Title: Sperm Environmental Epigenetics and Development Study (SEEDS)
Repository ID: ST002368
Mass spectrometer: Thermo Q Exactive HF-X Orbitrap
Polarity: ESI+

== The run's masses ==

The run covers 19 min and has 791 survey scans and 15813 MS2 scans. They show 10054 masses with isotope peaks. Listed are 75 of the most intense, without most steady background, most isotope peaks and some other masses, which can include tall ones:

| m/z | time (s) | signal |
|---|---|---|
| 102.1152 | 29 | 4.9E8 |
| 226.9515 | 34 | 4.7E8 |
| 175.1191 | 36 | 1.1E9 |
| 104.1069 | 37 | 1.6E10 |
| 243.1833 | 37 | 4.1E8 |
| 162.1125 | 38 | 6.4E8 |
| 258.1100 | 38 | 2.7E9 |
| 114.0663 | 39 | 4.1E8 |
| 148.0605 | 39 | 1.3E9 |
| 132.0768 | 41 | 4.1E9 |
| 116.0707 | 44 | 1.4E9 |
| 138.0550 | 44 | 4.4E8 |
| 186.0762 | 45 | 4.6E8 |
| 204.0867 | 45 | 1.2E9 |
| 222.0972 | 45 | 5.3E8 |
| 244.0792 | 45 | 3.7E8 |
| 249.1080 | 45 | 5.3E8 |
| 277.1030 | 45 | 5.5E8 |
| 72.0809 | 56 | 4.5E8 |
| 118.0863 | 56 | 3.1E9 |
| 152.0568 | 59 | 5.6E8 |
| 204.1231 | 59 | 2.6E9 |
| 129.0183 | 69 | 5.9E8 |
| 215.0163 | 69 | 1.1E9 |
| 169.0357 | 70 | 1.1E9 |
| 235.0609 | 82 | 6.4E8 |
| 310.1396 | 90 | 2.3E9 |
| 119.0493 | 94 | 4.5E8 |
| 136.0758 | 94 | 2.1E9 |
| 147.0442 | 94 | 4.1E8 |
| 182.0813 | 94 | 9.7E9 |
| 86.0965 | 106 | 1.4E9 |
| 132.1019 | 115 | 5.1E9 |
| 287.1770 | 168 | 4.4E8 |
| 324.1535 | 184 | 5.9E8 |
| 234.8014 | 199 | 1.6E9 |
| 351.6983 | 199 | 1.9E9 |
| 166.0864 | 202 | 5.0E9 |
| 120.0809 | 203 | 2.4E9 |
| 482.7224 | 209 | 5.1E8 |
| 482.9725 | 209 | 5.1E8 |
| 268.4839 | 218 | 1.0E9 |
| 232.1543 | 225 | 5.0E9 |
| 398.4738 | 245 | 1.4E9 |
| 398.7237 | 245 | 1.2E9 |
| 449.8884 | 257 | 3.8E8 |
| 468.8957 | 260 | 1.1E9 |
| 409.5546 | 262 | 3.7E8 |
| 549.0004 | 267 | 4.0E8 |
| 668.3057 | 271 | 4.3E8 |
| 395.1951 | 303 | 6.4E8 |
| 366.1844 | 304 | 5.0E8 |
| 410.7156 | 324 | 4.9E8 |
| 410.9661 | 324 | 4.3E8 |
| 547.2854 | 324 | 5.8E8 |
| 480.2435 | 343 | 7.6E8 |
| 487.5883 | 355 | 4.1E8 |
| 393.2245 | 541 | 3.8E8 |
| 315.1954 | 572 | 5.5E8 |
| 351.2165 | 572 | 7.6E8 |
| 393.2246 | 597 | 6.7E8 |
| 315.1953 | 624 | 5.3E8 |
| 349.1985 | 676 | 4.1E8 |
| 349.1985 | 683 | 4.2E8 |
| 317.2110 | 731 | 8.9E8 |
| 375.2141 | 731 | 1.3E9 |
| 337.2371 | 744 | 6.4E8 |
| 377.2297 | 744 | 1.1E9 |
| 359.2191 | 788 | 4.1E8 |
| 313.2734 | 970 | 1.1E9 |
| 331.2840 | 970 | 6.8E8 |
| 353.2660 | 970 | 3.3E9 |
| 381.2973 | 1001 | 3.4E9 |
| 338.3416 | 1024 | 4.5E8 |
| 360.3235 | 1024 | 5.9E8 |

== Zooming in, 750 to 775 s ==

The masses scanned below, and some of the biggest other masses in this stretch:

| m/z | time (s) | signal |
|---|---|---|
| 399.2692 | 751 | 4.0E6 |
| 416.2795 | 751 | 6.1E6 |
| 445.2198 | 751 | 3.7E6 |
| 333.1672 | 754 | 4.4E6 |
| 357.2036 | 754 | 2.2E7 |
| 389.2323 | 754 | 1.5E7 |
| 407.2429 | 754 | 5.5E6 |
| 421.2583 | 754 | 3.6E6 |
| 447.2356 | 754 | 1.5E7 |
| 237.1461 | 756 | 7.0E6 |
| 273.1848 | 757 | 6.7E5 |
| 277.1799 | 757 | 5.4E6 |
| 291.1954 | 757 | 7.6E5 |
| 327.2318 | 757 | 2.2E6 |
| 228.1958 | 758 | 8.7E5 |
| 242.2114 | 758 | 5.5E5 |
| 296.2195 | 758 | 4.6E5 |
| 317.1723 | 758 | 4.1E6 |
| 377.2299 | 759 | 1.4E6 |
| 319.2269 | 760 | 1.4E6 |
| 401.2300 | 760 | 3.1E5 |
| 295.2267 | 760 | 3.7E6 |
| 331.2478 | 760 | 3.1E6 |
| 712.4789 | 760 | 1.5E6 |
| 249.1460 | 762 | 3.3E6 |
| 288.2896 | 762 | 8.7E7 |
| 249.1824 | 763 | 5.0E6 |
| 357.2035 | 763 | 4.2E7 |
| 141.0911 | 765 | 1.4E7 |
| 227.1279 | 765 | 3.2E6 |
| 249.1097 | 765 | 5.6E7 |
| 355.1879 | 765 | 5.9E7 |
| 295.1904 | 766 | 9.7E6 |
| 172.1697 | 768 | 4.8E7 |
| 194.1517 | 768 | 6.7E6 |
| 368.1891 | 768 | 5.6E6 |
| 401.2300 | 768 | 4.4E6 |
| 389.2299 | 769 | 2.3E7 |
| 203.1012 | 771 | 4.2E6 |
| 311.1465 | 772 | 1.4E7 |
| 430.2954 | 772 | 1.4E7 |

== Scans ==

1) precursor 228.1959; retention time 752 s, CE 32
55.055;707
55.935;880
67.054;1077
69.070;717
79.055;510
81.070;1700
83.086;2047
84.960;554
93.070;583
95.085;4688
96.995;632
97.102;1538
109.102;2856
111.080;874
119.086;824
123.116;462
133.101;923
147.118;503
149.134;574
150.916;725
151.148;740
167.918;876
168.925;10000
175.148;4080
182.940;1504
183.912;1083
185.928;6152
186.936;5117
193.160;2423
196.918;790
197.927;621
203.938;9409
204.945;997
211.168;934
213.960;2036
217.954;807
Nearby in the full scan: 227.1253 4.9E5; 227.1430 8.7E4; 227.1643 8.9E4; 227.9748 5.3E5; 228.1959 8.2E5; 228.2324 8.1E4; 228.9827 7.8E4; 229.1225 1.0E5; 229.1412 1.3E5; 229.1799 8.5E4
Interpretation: Tentative composition C13H26NO2+. This spectrum alone may not be enough to confirm it. Some main peaks are unassigned, so the spectrum may be mixed.

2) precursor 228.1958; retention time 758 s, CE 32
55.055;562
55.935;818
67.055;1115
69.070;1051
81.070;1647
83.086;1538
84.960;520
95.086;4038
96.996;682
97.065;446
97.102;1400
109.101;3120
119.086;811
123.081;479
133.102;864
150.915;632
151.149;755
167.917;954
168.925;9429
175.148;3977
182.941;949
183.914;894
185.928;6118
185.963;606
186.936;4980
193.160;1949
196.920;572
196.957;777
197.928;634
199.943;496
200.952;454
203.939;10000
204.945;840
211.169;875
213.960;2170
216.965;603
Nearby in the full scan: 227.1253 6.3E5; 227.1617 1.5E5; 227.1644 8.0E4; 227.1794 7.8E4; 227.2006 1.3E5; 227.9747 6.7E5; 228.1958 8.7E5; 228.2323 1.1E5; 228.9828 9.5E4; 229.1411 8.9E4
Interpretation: Ion formula C13H26NO2+; adduct and structure open. Some main peaks are unassigned, so the spectrum may be mixed.

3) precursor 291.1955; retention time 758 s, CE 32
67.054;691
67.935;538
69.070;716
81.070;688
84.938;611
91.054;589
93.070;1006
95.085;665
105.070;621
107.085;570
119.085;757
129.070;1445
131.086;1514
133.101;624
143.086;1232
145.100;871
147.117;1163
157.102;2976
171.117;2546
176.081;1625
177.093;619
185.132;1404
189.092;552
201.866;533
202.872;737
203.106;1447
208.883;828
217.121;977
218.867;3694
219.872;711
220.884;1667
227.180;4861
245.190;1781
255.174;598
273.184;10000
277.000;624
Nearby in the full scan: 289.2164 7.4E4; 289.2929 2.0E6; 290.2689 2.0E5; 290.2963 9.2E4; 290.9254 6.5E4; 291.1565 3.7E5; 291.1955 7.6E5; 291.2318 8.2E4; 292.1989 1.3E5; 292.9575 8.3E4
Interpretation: Ion formula C18H27O3+; adduct and structure open.
Peaks: 255.174 C18H23O+ (2 H2O lost); 245.190 C17H25O+ (CH2O2 lost); 227.180 C17H23+ (CH2O2 + H2O lost); 203.106 C13H15O2+ (C5H12O lost); 189.092 C12H13O2+; 185.132 C14H17+; 171.117 C13H15+; 157.102 C12H13+; 147.117 C11H15+; 143.086 C11H11+; 133.101 C10H13+; 131.086 C10H11+; 129.070 C10H9+; 119.085 C9H11+; 107.085 C8H11+; 105.070 C8H9+; 95.085 C7H11+; 93.070 C7H9+; 91.054 C7H7+; 81.070 C6H9+; 69.070 C5H9+; 67.054 C5H7+

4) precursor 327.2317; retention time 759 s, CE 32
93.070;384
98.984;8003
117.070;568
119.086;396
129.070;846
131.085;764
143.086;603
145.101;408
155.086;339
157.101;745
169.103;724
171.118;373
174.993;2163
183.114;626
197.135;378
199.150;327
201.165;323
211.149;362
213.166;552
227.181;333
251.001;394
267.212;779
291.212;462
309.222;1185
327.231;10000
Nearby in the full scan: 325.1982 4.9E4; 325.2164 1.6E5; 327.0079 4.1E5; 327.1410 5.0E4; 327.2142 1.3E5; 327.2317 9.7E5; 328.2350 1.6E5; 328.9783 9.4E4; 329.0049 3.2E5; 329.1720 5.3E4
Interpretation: Ion formula C22H31O2+; adduct and structure open.

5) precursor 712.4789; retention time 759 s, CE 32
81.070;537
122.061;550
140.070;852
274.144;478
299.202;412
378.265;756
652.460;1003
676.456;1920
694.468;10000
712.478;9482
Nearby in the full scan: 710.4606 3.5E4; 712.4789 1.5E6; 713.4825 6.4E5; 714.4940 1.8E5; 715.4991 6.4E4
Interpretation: Losses from the precursor: H2O to 694.468, C2H4O2 to 652.460. By mass alone: 122.061 C7H8NO+, 81.070 C6H9+. Formula: undetermined. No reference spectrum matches.

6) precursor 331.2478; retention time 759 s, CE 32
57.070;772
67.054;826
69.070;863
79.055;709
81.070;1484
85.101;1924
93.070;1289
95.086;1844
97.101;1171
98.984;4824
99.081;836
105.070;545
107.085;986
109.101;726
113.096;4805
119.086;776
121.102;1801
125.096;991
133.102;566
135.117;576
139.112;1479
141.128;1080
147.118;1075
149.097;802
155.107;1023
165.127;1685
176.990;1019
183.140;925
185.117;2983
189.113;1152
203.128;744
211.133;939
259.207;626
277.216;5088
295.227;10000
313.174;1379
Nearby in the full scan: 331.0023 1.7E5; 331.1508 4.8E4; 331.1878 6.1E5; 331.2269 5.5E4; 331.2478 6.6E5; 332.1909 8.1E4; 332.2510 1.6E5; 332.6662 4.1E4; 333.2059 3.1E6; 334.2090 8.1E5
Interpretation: Likely formula C18H34O5 ([M+H]+, ion C18H35O5+). The spectrum may be mixed.
Peaks: 295.227 C18H31O3+ (2 H2O lost); 277.216 C18H29O2+ (3 H2O lost); 203.128 C10H19O4+; 189.113 C9H17O4+; 185.117 C10H17O3+; 165.127 C11H17O+; 155.107 C9H15O2+; 149.097 C10H13O+; 141.128 C9H17O+; 139.112 C9H15O+; 135.117 C10H15+; 133.102 C10H13+; 125.096 C8H13O+; 121.102 C9H13+; 119.086 C9H11+; 113.096 C7H13O+; 109.101 C8H13+; 107.085 C8H11+; 105.070 C8H9+; 99.081 C6H11O+; 97.101 C7H13+; 95.086 C7H11+; 93.070 C7H9+; 85.101 C6H13+; 81.070 C6H9+; 79.055 C6H7+; 69.070 C5H9+; 67.054 C5H7+; 57.070 C4H9+

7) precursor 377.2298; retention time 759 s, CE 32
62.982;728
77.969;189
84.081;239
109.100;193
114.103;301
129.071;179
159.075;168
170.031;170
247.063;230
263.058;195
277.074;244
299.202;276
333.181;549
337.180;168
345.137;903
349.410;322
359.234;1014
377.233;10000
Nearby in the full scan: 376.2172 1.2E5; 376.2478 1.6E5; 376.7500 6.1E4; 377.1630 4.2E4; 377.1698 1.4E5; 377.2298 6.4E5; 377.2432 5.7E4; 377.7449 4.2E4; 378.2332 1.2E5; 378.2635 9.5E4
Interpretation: By mass alone: 114.103 C5H12N3+, 84.081 C5H10N+. Formula: undetermined. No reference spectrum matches.

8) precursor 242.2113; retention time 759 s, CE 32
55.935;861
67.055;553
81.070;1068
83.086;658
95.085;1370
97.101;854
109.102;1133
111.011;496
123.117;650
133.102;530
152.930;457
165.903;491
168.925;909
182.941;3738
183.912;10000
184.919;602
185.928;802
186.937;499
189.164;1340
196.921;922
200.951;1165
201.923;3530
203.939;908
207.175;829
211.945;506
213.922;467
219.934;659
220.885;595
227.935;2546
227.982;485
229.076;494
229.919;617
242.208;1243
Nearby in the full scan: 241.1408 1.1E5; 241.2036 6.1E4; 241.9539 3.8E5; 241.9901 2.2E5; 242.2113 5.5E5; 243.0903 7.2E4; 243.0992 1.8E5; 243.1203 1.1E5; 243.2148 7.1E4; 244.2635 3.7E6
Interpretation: Tentative composition C14H28NO2+. This ion alone may not settle the call. Some main peaks are unassigned, so the spectrum may be mixed. The spectrum may be mixed.

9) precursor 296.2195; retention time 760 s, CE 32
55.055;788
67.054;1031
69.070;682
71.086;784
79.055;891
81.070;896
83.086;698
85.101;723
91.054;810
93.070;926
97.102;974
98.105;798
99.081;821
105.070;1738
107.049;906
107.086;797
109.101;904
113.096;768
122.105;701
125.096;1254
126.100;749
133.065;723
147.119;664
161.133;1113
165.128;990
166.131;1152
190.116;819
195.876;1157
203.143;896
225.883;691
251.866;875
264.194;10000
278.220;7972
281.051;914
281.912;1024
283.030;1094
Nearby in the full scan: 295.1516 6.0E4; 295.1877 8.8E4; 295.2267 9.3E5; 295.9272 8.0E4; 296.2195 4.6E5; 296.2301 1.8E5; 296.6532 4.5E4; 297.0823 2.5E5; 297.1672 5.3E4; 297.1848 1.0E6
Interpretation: Reads as inorganic or metal-containing ion. A better scan would help confirm this.

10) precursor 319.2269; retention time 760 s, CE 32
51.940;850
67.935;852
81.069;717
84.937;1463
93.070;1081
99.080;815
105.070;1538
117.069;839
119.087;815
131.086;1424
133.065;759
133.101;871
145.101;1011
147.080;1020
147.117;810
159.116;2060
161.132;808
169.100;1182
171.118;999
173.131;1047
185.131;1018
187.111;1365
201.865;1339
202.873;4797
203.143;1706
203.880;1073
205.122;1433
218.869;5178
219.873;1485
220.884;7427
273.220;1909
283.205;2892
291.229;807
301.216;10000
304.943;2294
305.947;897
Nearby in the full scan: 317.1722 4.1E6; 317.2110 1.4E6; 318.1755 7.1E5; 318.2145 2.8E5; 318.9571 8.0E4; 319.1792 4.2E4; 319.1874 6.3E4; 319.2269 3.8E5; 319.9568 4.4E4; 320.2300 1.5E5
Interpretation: Losses from the precursor: H2O to 301.216, 2 H2O to 283.205. By mass alone: 147.117 C11H15+, 145.101 C11H13+, 133.101 C10H13+, 131.086 C10H11+, 117.069 C9H9+, 105.070 C8H9+, 93.070 C7H9+. Formula: undetermined. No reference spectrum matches.

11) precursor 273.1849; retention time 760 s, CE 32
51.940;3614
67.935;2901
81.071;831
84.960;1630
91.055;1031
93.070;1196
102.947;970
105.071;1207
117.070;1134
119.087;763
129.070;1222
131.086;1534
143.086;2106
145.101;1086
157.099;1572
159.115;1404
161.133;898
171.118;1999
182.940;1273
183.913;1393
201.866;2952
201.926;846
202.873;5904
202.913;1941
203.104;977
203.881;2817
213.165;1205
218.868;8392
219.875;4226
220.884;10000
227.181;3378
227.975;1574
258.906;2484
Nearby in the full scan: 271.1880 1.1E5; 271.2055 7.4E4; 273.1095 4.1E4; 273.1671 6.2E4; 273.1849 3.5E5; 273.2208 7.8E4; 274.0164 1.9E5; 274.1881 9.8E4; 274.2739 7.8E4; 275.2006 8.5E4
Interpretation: Ion formula C18H25O2+; adduct and structure open. This ion alone may not settle the call. Some main peaks are unassigned, so the spectrum may be mixed.

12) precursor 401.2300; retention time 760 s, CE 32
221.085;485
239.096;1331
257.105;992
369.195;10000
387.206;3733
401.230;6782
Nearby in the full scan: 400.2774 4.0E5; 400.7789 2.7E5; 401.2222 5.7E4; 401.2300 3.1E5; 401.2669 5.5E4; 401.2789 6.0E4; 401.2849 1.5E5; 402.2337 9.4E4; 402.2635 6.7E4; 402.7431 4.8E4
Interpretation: Tentative composition C22H34NaO5+. A better scan would help confirm this. Some main peaks are unassigned, so the spectrum may be mixed. The spectrum may be mixed.

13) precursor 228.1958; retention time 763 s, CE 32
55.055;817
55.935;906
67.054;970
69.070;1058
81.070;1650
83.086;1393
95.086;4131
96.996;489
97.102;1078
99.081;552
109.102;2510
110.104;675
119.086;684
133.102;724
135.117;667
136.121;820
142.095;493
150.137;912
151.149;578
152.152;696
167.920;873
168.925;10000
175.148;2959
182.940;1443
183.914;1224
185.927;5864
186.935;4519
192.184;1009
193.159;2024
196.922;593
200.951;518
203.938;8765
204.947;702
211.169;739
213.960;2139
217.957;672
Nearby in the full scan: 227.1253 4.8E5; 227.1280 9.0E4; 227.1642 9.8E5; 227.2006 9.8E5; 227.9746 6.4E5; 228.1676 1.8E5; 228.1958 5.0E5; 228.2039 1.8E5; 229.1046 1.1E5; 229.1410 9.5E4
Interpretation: Tentative composition C13H26NO2+. This spectrum alone may not be enough to confirm it. Some main peaks are unassigned, so the spectrum may be mixed. The spectrum may be mixed.

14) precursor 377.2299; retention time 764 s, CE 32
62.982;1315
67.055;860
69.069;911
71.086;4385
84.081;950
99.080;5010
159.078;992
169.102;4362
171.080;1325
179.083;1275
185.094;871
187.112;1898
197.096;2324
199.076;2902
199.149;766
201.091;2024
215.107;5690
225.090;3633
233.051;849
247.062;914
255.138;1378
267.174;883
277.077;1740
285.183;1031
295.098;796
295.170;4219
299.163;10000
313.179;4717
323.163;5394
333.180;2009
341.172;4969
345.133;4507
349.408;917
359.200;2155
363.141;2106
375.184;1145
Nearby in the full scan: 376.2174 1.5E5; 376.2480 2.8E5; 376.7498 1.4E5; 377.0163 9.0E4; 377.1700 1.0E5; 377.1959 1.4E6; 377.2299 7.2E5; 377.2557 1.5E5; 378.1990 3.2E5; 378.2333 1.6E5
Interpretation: Tentative composition C20H34NaO5+. The spectrum may be mixed.

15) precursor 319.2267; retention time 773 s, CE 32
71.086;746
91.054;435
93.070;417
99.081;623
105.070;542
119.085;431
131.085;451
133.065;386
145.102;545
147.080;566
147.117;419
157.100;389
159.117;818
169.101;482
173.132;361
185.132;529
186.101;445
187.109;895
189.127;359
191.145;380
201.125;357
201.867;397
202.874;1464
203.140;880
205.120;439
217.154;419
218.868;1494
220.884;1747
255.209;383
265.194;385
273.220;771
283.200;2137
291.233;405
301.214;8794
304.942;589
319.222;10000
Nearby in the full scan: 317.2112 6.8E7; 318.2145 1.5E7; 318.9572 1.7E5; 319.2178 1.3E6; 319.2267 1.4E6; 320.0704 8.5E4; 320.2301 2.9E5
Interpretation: By mass alone: 159.117 C12H15+, 145.102 C11H13+, 131.085 C10H11+, 105.070 C8H9+, 99.081 C6H11O+, 71.086 C5H11+. Formula: undetermined. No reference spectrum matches. The spectrum may be mixed.

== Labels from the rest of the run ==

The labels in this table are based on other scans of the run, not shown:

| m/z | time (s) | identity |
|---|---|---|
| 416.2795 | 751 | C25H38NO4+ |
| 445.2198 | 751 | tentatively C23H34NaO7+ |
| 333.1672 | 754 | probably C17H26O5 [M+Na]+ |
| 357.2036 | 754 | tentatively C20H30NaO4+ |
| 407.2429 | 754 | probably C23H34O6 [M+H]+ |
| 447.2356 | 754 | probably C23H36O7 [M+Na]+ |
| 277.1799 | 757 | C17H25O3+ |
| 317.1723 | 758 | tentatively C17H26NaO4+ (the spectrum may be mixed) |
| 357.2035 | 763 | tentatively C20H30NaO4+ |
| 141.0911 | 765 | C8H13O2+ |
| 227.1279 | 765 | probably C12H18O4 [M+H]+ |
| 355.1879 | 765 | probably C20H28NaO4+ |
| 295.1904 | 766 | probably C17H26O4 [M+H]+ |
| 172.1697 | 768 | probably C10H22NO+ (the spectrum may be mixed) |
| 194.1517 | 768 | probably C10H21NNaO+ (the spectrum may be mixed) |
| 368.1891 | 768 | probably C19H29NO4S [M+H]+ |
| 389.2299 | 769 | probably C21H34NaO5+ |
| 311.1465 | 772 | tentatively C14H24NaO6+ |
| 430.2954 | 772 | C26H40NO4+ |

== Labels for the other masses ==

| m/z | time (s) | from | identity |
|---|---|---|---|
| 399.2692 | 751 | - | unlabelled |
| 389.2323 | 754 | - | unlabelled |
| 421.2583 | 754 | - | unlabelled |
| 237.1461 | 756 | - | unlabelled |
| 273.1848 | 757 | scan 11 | probably C18H25O2+ (the spectrum may be mixed) |
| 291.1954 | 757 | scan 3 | C18H27O3+ |
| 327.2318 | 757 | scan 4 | probably C22H31O2+ |
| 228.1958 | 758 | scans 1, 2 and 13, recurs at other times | tentatively C13H26NO2+ (the spectrum may be mixed) (perhaps background, or a peak's tail) |
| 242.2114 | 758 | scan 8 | tentatively C14H28NO2+ (the spectrum may be mixed) |
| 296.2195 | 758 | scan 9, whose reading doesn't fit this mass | unlabelled |
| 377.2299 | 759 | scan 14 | tentatively C20H34NaO5+ (the spectrum may be mixed) |
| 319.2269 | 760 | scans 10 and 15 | unlabelled |
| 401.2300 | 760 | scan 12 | tentatively C22H34NaO5+ (the spectrum may be mixed) |
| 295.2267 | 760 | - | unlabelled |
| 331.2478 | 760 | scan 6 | probably C18H34O5 [M+H]+ (the spectrum may be mixed) |
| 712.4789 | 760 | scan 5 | unlabelled |
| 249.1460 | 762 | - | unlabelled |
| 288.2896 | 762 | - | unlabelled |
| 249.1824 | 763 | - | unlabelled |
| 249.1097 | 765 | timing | probably [M+Na]+ of the molecule that gives 227.1279 (C12H18O4) |
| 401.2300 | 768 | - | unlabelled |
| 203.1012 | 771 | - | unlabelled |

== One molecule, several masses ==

- At 765 s, 2 masses probably come from one molecule, C12H18O4: 227.1279 [M+H]+ and 249.1097 [M+Na]+.